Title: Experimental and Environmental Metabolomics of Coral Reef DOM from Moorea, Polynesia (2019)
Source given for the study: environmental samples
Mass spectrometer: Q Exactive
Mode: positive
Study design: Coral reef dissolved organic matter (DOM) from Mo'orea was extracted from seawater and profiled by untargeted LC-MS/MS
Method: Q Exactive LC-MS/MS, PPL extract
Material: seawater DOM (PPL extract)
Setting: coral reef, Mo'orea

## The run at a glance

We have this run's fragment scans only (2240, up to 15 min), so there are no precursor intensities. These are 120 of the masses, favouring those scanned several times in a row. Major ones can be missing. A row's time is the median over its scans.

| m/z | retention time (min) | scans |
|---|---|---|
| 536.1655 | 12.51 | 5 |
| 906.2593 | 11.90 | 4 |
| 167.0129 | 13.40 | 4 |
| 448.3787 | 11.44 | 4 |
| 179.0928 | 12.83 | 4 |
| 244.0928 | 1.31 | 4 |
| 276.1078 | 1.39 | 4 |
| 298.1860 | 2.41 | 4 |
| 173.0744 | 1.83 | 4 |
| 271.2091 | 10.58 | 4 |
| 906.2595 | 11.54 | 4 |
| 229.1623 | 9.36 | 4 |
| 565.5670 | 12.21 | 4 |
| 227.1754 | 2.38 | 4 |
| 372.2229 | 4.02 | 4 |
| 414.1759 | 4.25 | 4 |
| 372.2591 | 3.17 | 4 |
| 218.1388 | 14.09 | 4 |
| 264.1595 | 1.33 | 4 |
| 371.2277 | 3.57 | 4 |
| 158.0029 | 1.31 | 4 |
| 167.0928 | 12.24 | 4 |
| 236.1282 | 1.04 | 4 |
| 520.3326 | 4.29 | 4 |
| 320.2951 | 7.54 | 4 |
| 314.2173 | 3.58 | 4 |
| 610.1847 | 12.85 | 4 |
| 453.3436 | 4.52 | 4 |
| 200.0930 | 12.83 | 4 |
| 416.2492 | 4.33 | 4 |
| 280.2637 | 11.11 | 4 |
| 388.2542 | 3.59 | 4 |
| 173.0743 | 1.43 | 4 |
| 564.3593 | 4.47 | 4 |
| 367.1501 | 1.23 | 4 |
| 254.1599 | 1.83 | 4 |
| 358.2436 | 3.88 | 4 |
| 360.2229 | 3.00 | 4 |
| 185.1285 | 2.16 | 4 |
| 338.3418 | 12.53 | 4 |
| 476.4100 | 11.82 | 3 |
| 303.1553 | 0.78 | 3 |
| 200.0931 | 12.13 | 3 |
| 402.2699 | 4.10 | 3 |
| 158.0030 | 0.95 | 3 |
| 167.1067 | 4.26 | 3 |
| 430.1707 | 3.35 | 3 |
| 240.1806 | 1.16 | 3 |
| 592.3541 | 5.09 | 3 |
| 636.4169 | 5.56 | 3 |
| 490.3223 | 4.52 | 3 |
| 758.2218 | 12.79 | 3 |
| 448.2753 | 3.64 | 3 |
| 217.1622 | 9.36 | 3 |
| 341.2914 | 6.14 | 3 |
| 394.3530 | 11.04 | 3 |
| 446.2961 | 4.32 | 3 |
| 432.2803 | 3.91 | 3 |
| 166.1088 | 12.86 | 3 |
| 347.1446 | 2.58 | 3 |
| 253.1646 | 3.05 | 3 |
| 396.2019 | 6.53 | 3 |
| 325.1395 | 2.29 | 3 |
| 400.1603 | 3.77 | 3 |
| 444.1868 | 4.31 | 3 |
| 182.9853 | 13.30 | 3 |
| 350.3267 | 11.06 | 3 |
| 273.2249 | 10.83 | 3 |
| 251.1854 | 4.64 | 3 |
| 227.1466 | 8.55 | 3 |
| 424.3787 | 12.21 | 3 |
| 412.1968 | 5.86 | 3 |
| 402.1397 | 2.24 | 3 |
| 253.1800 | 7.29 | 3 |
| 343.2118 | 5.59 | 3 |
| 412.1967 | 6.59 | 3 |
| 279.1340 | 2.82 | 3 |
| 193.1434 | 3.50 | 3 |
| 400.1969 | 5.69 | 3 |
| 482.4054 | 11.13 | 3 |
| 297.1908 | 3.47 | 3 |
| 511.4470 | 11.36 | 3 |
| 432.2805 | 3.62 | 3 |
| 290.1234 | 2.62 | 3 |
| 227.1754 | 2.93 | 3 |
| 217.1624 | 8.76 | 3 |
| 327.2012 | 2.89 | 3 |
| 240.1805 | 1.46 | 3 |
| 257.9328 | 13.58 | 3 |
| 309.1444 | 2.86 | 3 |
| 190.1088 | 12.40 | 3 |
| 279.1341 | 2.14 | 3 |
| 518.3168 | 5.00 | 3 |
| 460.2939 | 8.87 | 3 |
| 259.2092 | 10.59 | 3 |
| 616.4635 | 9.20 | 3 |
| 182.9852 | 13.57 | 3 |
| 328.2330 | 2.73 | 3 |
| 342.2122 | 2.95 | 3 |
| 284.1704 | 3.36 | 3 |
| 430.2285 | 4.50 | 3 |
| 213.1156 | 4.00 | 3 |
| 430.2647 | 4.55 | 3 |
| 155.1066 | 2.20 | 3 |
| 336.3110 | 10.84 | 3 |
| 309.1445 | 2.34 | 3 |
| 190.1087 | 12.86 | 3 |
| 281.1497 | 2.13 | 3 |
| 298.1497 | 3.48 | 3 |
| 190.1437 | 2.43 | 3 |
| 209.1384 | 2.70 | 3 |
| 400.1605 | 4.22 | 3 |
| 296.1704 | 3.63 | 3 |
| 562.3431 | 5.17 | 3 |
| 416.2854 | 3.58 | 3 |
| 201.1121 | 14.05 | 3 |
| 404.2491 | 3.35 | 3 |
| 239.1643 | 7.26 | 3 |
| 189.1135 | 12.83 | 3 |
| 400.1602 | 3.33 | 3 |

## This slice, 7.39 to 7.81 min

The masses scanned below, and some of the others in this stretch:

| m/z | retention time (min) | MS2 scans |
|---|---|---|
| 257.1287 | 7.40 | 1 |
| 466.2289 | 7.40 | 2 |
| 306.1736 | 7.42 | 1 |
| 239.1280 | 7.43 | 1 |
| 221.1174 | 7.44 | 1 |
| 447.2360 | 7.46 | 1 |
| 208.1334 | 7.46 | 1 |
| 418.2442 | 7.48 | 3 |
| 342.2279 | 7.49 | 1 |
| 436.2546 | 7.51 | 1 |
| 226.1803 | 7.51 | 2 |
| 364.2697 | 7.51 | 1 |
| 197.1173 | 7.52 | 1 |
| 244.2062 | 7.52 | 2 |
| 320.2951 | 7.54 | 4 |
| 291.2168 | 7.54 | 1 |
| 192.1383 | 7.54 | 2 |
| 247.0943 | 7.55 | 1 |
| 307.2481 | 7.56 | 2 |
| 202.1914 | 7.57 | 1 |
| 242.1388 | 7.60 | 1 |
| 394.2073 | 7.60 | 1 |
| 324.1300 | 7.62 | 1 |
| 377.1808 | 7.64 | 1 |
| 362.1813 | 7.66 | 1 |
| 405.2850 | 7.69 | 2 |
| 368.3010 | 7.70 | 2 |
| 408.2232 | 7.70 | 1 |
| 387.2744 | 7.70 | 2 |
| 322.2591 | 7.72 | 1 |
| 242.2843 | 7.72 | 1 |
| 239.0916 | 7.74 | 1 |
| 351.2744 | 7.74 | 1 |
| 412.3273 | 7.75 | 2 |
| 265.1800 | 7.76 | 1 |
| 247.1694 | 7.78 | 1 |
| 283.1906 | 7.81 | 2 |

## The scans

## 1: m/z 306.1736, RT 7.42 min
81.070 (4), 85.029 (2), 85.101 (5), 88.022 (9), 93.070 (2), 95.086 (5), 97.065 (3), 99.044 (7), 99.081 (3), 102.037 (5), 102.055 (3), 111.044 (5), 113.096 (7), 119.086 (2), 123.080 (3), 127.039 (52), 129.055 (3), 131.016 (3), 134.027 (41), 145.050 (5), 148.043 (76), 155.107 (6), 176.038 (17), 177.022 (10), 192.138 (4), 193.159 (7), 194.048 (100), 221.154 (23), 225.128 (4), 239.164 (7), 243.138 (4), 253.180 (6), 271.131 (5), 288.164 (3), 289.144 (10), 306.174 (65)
Level 4: C14H27NO4S | [M+H]+.
Peak assignments:
  85.101 C6H13+
  88.022 C3H6NS+
  95.086 C7H11+
  99.044 C5H7O2+
  102.037 C4H8NS+
  111.044 C6H7O2+
  113.096 C7H13O+
  127.039 C6H7O3+
  134.027 C4H8NO2S+
  145.050 C6H9O4+
  148.043 C5H10NO2S+
  155.107 C9H15O2+
  176.038 C6H10NO3S+
  177.022 C6H9O4S+
  193.159 C13H21O+
  194.048 C6H12NO4S+
  221.154 C14H21O2+
  239.164 C14H23O3+
  306.174 precursor

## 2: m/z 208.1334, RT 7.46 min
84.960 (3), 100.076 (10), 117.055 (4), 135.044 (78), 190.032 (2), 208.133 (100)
Composition C12H18NO2+; not identified further. Estimated probability 1.00. Class: Benzene and substituted derivatives.
Peak assignments:
  100.076 C5H10NO+
  135.044 C8H7O2+ loss of C4H11N
  208.133 precursor

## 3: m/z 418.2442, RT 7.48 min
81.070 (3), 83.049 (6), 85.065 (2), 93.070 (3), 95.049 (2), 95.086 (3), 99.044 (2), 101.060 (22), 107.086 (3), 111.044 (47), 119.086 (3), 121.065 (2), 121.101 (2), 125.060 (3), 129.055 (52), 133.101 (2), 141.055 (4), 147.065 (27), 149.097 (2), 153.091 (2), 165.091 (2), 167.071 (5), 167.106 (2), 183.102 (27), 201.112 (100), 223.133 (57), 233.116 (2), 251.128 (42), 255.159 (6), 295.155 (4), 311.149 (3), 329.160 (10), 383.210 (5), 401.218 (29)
Composition C20H36NO8+; not identified further. Estimated probability 1.00.
Peak assignments:
  83.049 C5H7O+
  101.060 C5H9O2+
  111.044 C6H7O2+
  129.055 C6H9O3+
  141.055 C7H9O3+
  147.065 C6H11O4+
  167.071 C9H11O3+
  183.102 C10H15O3+
  201.112 C10H17O4+
  223.133 C13H19O3+
  255.159 C14H23O4+
  329.160 C16H25O7+ loss of C4H11NO
  401.218 C20H33O8+ loss of NH3

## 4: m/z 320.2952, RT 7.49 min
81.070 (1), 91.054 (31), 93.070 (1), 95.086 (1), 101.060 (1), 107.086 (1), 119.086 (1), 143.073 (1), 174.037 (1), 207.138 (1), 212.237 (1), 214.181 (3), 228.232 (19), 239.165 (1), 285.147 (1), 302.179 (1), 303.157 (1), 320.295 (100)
Composition C21H38NO+; not identified further. Estimated probability 1.00. Class: Benzene and substituted derivatives.
Structure candidates for C21H38NO [M]+, most likely first:
  benzyl-(2-hydroxydodecyl)-dimethylazanium, CCCCCCCCCCC(O)C[N+](C)(C)Cc1ccccc1, p=0.18
  benzyl-(12-hydroxydodecyl)-dimethylazanium, C[N+](C)(CCCCCCCCCCCCO)Cc1ccccc1, p=0.12
  benzyl-(11-hydroxydodecyl)-dimethylazanium, CC(O)CCCCCCCCCC[N+](C)(C)Cc1ccccc1, p=0.05
  other, p=0.65
Peak assignments:
  91.054 C7H7+
  228.232 C14H30NO+ loss of C7H8
  320.295 precursor

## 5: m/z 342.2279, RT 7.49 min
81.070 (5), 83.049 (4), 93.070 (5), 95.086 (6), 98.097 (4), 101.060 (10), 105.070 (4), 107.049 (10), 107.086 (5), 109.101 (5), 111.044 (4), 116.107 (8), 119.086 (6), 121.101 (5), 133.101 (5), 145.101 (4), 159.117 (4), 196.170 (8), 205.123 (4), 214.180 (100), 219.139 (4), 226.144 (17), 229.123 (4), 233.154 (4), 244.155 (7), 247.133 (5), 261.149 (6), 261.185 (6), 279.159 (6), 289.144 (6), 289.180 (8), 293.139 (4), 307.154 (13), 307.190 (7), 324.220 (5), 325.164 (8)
Tentative composition C18H32NO5+. Estimated probability 0.61.
Peak assignments:
  81.070 C6H9+
  83.049 C5H7O+
  93.070 C7H9+
  95.086 C7H11+
  101.060 C5H9O2+
  107.049 C7H7O+
  107.086 C8H11+
  109.101 C8H13+
  111.044 C6H7O2+
  116.107 C6H14NO+
  119.086 C9H11+
  121.101 C9H13+
  133.101 C10H13+
  145.101 C11H13+
  159.117 C12H15+
  196.170 C12H22NO+
  214.180 C12H24NO2+
  226.144 C12H20NO3+
  233.154 C15H21O2+
  244.155 C12H22NO4+ loss of C6H10O
  247.133 C15H19O3+
  261.149 C16H21O3+
  261.185 C17H25O2+
  279.159 C16H23O4+
  289.180 C18H25O3+ loss of 2 H2O + NH3
  307.190 C18H27O4+ loss of H2O + NH3

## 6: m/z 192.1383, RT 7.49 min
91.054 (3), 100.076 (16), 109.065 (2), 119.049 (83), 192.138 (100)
DEET, CCN(CC)C(=O)c1cccc(C)c1; C12H17NO, [M+H]+. No standard was run. Estimated probability 0.94. Class: Benzene and substituted derivatives.
Structure candidates for C12H17NO [M+H]+, most likely first:
  DEET, CCN(CC)C(=O)c1cccc(C)c1, p=0.94
  other, p=0.06
Peak assignments:
  100.076 C5H10NO+ (piece *C(=O)N(CC)CC)
  119.049 C8H7O+ (piece *C(=O)c1cccc(C)c1)
  192.138 precursor

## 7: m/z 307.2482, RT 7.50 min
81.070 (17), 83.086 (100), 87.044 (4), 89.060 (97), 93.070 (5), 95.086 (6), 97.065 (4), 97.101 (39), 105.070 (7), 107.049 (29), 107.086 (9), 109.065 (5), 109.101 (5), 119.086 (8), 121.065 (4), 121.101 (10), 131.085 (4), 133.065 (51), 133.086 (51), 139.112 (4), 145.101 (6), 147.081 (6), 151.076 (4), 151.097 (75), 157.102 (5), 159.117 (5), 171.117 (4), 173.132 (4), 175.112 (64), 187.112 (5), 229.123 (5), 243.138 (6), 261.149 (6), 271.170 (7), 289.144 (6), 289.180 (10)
Likely formula C16H34O5 ([M+H]+, ion C16H35O5+). Estimated probability 0.96.
Structure candidates for C16H34O5 [M+H]+, most likely first:
  10-[2-[2-(2-hydroxyethoxy)ethoxy]ethoxy]decan-1-ol, OCCCCCCCCCCOCCOCCOCCO (in silico), p=0.10
  other, p=0.90
Peak assignments:
  81.070 C6H9+
  83.086 C6H11+
  87.044 C4H7O2+
  89.060 C4H9O2+
  93.070 C7H9+
  95.086 C7H11+
  97.065 C6H9O+
  97.101 C7H13+
  105.070 C8H9+
  107.049 C7H7O+
  107.086 C8H11+
  109.065 C7H9O+
  109.101 C8H13+
  119.086 C9H11+
  121.065 C8H9O+
  121.101 C9H13+
  131.085 C10H11+
  133.086 C6H13O3+
  139.112 C9H15O+
  145.101 C11H13+
  151.097 C6H15O4+
  159.117 C12H15+

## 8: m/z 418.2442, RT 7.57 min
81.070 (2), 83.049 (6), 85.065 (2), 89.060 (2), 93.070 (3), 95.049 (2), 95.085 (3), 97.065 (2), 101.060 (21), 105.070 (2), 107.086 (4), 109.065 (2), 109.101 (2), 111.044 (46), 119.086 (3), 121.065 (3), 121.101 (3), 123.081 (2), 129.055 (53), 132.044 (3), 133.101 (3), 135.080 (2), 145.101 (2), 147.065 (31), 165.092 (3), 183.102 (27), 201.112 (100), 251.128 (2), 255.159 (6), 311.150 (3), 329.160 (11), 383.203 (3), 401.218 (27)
Composition C20H36NO8+; not identified further. Estimated probability 1.00.
Peak assignments:
  83.049 C5H7O+
  101.060 C5H9O2+
  111.044 C6H7O2+
  129.055 C6H9O3+
  147.065 C6H11O4+
  183.102 C10H15O3+
  201.112 C10H17O4+
  255.159 C14H23O4+
  329.160 C16H25O7+ loss of C4H11NO
  401.218 C20H33O8+ loss of NH3

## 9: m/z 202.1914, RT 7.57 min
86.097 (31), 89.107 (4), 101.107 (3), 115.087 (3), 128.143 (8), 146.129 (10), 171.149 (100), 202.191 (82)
Likely formula C10H23N3O ([M+H]+, ion C10H24N3O+). Estimated probability 0.85.
Peak assignments:
  86.097 C5H12N+
  89.107 C4H13N2+
  128.143 C8H18N+ loss of C2H6N2O
  146.129 C6H16N3O+ loss of C4H8
  171.149 C9H19N2O+ loss of CH5N
  202.191 precursor

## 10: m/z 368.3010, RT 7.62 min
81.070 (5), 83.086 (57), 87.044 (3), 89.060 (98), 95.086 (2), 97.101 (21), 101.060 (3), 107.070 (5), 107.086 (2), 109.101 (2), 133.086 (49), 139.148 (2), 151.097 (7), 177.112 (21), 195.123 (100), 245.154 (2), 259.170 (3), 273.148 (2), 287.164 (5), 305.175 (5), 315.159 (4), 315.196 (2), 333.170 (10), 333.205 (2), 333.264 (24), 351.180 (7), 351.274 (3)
Likely formula C18H38O6 ([M+NH4]+, ion C18H42NO6+). Estimated probability 0.97.
Structure candidates for C18H38O6 [M+NH4]+, most likely first:
  OCCCCCCCCCCOCCOCCOCCOCCO (in silico), p=0.08
  1-[2-[2-[2-(2-hydroxyethoxy)ethoxy]ethoxy]ethoxy]decan-2-ol, CCCCCCCCC(O)COCCOCCOCCOCCO, p=0.03
  other, p=0.89
Peak assignments:
  81.070 C6H9+
  83.086 C6H11+
  89.060 C4H9O2+
  97.101 C7H13+
  107.070 C4H11O3+
  133.086 C6H13O3+
  151.097 C6H15O4+
  177.112 C8H17O4+
  195.123 C8H19O5+
  333.264 C18H37O5+ loss of H2O + NH3

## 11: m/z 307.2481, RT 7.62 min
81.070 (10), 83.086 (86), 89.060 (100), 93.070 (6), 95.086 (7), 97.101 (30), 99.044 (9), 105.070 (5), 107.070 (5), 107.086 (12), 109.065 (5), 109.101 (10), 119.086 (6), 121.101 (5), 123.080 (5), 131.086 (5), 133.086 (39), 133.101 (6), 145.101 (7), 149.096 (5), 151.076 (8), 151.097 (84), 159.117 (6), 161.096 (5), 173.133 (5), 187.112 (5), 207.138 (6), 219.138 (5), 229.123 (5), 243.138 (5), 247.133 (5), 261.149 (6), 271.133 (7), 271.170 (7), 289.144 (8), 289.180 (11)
Likely formula C16H34O5 ([M+H]+, ion C16H35O5+). Estimated probability 0.99.
Structure candidates for C16H34O5 [M+H]+, most likely first:
  10-[2-[2-(2-hydroxyethoxy)ethoxy]ethoxy]decan-1-ol, OCCCCCCCCCCOCCOCCOCCO (in silico), p=0.10
  other, p=0.90
Peak assignments:
  81.070 C6H9+
  83.086 C6H11+
  89.060 C4H9O2+
  93.070 C7H9+
  95.086 C7H11+
  97.101 C7H13+
  99.044 C5H7O2+
  105.070 C8H9+
  107.070 C4H11O3+
  107.086 C8H11+
  109.065 C7H9O+
  109.101 C8H13+
  119.086 C9H11+
  121.101 C9H13+
  123.080 C8H11O+
  131.086 C10H11+
  133.086 C6H13O3+
  133.101 C10H13+
  145.101 C11H13+
  149.096 C10H13O+
  151.097 C6H15O4+
  159.117 C12H15+

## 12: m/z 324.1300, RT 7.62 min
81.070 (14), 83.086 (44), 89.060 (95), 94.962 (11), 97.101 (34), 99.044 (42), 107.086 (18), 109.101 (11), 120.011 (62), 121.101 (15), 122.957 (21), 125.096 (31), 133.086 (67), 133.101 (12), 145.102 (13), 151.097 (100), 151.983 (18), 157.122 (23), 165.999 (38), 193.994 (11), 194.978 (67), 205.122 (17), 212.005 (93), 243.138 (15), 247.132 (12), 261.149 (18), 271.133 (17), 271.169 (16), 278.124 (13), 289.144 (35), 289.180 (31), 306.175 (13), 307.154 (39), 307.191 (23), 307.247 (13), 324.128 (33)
Losses from the precursor: CH2O2 to 278.124. Fragments with one fitting formula: 157.122 C9H17O2+, 151.097 C6H15O4+, 133.086 C6H13O3+, 125.096 C8H13O+, 121.101 C9H13+, 109.101 C8H13+, 107.086 C8H11+, 99.044 C5H7O2+, 97.101 C7H13+, 89.060 C4H9O2+, 83.086 C6H11+, 81.070 C6H9+. Possible markers: 133.086 (polyethylene glycol unit), 89.060 (polyethylene glycol unit). Ranked ion formulas (unconfirmed): C13H26NO4S2+ 0.18.

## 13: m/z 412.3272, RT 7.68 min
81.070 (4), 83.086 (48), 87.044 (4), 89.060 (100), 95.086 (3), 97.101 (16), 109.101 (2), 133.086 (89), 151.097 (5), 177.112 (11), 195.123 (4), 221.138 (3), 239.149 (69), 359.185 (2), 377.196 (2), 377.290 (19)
Likely formula C20H42O7 ([M+NH4]+, ion C20H46NO7+). Estimated probability 0.99.
Structure candidates for C20H42O7 [M+NH4]+, most likely first:
  OCCCCCCCCCCOCCOCCOCCOCCOCCO (in silico), p=0.09
  CCCCCCCCC(O)COCCOCCOCCOCCOCCO, p=0.07
  other, p=0.84
Peak assignments:
  81.070 C6H9+
  83.086 C6H11+
  89.060 C4H9O2+
  97.101 C7H13+
  133.086 C6H13O3+
  151.097 C6H15O4+
  177.112 C8H17O4+
  239.149 C10H23O6+
  377.290 C20H41O6+ loss of H2O + NH3

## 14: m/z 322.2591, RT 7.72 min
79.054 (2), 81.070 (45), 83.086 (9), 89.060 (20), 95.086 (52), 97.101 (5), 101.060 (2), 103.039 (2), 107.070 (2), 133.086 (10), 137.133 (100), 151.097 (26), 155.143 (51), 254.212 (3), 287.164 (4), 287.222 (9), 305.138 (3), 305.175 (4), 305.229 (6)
Likely formula C16H32O5 ([M+NH4]+, ion C16H36NO5+). Estimated probability 0.99.
Structure candidates for C16H32O5 [M+NH4]+, most likely first:
  CC(=O)CCCCCCCCOCCOCCOCCO (in silico), p=0.13
  O=CCCCCCCCCCOCCOCCOCCO (in silico), p=0.04
  other, p=0.83
Peak assignments:
  81.070 C6H9+
  83.086 C6H11+
  89.060 C4H9O2+
  95.086 C7H11+
  97.101 C7H13+
  133.086 C6H13O3+
  137.133 C10H17+
  151.097 C6H15O4+
  155.143 C10H19O+
  287.222 C16H31O4+ loss of H2O + NH3

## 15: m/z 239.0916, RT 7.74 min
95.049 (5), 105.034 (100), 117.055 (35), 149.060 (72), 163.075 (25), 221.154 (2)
Likely formula C12H14O5 ([M+H]+, ion C12H15O5+). Estimated probability 0.99.
Peak assignments:
  95.049 C6H7O+
  105.034 C7H5O+
  117.055 C5H9O3+
  149.060 C9H9O2+ loss of C3H6O3
  163.075 C10H11O2+ loss of C2H4O3

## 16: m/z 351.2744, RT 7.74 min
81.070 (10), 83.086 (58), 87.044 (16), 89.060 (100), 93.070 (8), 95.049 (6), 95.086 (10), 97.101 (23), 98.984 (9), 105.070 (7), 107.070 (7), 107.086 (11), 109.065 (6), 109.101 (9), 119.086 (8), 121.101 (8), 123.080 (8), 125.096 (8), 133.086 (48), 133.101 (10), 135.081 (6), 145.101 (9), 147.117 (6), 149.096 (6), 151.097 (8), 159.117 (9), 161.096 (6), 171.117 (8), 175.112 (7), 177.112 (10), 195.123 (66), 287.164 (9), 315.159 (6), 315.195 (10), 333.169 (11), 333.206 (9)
Elutes with scan 10, and together they fit one molecule, C18H38O6, as [M+NH4]+ there and [M+H]+ here. Going by this scan only: Ranked ion formulas (unconfirmed): C18H39O6+ 0.69. If right, neutral C18H38O6, [M+H]+. Under C18H39O6+: fragment formulas: 195.123 C8H19O5+, 177.112 C8H17O4+, 175.112 C12H15O+, 171.117 C13H15+, 161.096 C11H13O+, 159.117 C12H15+, 151.097 C6H15O4+, 149.096 C10H13O+, 147.117 C11H15+, 145.101 C11H13+, 135.081 C9H11O+, 133.101 C10H13+, 133.086 C6H13O3+, 125.096 C8H13O+, 123.080 C8H11O+, 121.101 C9H13+, 119.086 C9H11+, 109.101 C8H13+, 109.065 C7H9O+, 107.086 C8H11+, 107.070 C4H11O3+, 105.070 C8H9+, 97.101 C7H13+, 95.086 C7H11+, 95.049 C6H7O+, 93.070 C7H9+, 89.060 C4H9O2+, 87.044 C4H7O2+, 83.086 C6H11+, 81.070 C6H9+.

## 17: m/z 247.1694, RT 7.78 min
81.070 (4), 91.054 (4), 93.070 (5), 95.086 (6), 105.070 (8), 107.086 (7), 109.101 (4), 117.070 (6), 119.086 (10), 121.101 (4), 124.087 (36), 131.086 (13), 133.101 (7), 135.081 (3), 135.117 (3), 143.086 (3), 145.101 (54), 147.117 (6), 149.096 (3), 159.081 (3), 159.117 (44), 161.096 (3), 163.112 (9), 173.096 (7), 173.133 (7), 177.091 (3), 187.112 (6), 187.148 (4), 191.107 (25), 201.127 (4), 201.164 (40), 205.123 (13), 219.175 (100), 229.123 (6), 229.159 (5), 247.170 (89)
Composition C16H23O2+; not identified further. Estimated probability 1.00.
Peak assignments:
  81.070 C6H9+
  91.054 C7H7+
  93.070 C7H9+
  95.086 C7H11+
  105.070 C8H9+
  107.086 C8H11+
  117.070 C9H9+
  119.086 C9H11+
  121.101 C9H13+
  131.086 C10H11+
  133.101 C10H13+
  145.101 C11H13+
  147.117 C11H15+
  159.117 C12H15+ loss of C4H8O2
  163.112 C11H15O+ loss of C5H8O
  173.096 C12H13O+ loss of C4H10O
  173.133 C13H17+ loss of C3H6O2
  187.112 C13H15O+ loss of C3H8O
  187.148 C14H19+ loss of C2H4O2
  191.107 C12H15O2+ loss of C4H8
  201.127 C14H17O+ loss of C2H6O
  201.164 C15H21+ loss of CH2O2
  205.123 C13H17O2+ loss of C3H6
  219.175 C15H23O+ loss of CO
  229.159 C16H21O+ loss of H2O
  247.170 precursor

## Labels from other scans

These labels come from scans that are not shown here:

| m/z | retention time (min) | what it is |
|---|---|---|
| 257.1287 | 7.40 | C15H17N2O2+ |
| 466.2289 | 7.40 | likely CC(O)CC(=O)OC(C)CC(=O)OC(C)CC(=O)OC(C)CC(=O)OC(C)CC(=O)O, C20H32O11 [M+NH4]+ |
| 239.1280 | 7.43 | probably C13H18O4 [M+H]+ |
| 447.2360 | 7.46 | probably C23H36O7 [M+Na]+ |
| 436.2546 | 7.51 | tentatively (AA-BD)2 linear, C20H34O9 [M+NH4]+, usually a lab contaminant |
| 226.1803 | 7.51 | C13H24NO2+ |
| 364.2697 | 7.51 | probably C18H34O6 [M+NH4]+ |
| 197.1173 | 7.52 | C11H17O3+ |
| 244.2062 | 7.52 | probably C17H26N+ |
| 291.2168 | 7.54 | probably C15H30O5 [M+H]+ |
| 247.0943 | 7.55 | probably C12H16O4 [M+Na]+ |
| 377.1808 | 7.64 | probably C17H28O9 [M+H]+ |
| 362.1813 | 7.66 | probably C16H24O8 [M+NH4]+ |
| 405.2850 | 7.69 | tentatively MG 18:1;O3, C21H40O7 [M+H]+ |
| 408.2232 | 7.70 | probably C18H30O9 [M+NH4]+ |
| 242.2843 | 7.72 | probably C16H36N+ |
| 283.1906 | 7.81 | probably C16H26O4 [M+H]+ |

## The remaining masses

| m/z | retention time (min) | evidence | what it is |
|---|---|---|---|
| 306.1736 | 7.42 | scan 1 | probably C14H27NO4S [M+H]+ |
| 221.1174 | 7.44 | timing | probably [M+H-H2O]+ of the molecule that gives 239.1280 (C13H18O4) |
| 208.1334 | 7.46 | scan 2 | C12H18NO2+ |
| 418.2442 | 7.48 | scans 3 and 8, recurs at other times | C20H36NO8+ (perhaps background, or a peak's tail) |
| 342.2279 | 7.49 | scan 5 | tentatively C18H32NO5+ |
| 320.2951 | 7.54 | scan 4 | C21H38NO+ |
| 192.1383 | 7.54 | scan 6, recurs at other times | DEET, C12H17NO [M+H]+ (perhaps background, or a peak's tail) |
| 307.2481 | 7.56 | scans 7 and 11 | probably C16H34O5 [M+H]+ |
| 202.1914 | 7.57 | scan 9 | probably C10H23N3O [M+H]+ |
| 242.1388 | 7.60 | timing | probably [M+NH4]+ of the molecule that gives 247.0943 (C12H16O4) |
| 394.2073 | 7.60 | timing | probably [M+NH4]+ of the molecule that gives 377.1808 (C17H28O9) |
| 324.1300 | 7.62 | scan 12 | unknown |
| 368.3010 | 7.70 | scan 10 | probably C18H38O6 [M+NH4]+, in a PEG-type series, so probably a contaminant |
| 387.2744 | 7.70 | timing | probably [M+H-H2O]+ of the molecule that gives 405.2850 (tentatively MG 18:1;O3) |
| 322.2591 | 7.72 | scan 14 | probably C16H32O5 [M+NH4]+, in a PEG-type series, so probably a contaminant |
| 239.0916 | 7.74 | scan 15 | probably C12H14O5 [M+H]+ |
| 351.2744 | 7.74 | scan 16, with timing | probably [M+H]+ of the molecule that gives 368.3010 (C18H38O6), in a PEG-type series, so probably a contaminant |
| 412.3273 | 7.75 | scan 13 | probably C20H42O7 [M+NH4]+, in a PEG-type series, so probably a contaminant |
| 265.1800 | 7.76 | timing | probably [M+H-H2O]+ of the molecule that gives 283.1906 (C16H26O4) |
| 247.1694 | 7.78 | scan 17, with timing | probably [M+H-2H2O]+ of the molecule that gives 283.1906 (C16H26O4) |

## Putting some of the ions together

- At 7.43 min, 2 masses probably come from one molecule, C13H18O4: 239.1280 [M+H]+ and 221.1174 [M+H-H2O]+.
- At 7.55 min, 2 masses probably come from one molecule, C12H16O4: 247.0943 [M+Na]+ and 242.1388 [M+NH4]+.
- At 7.64 min, 2 masses probably come from one molecule, C17H28O9: 377.1808 [M+H]+ and 394.2073 [M+NH4]+.
- At 7.69 min, 2 masses probably come from one molecule, tentatively MG 18:1;O3 (C21H40O7): 405.2850 [M+H]+ and 387.2744 [M+H-H2O]+.
- At 7.70 min, 2 masses probably come from one molecule, C18H38O6, in a PEG-type series, so probably a contaminant: 368.3010 [M+NH4]+ and 351.2744 [M+H]+.
- At 7.81 min, 3 masses probably come from one molecule, C16H26O4: 283.1906 [M+H]+, 265.1800 [M+H-H2O]+ and 247.1694 [M+H-2H2O]+.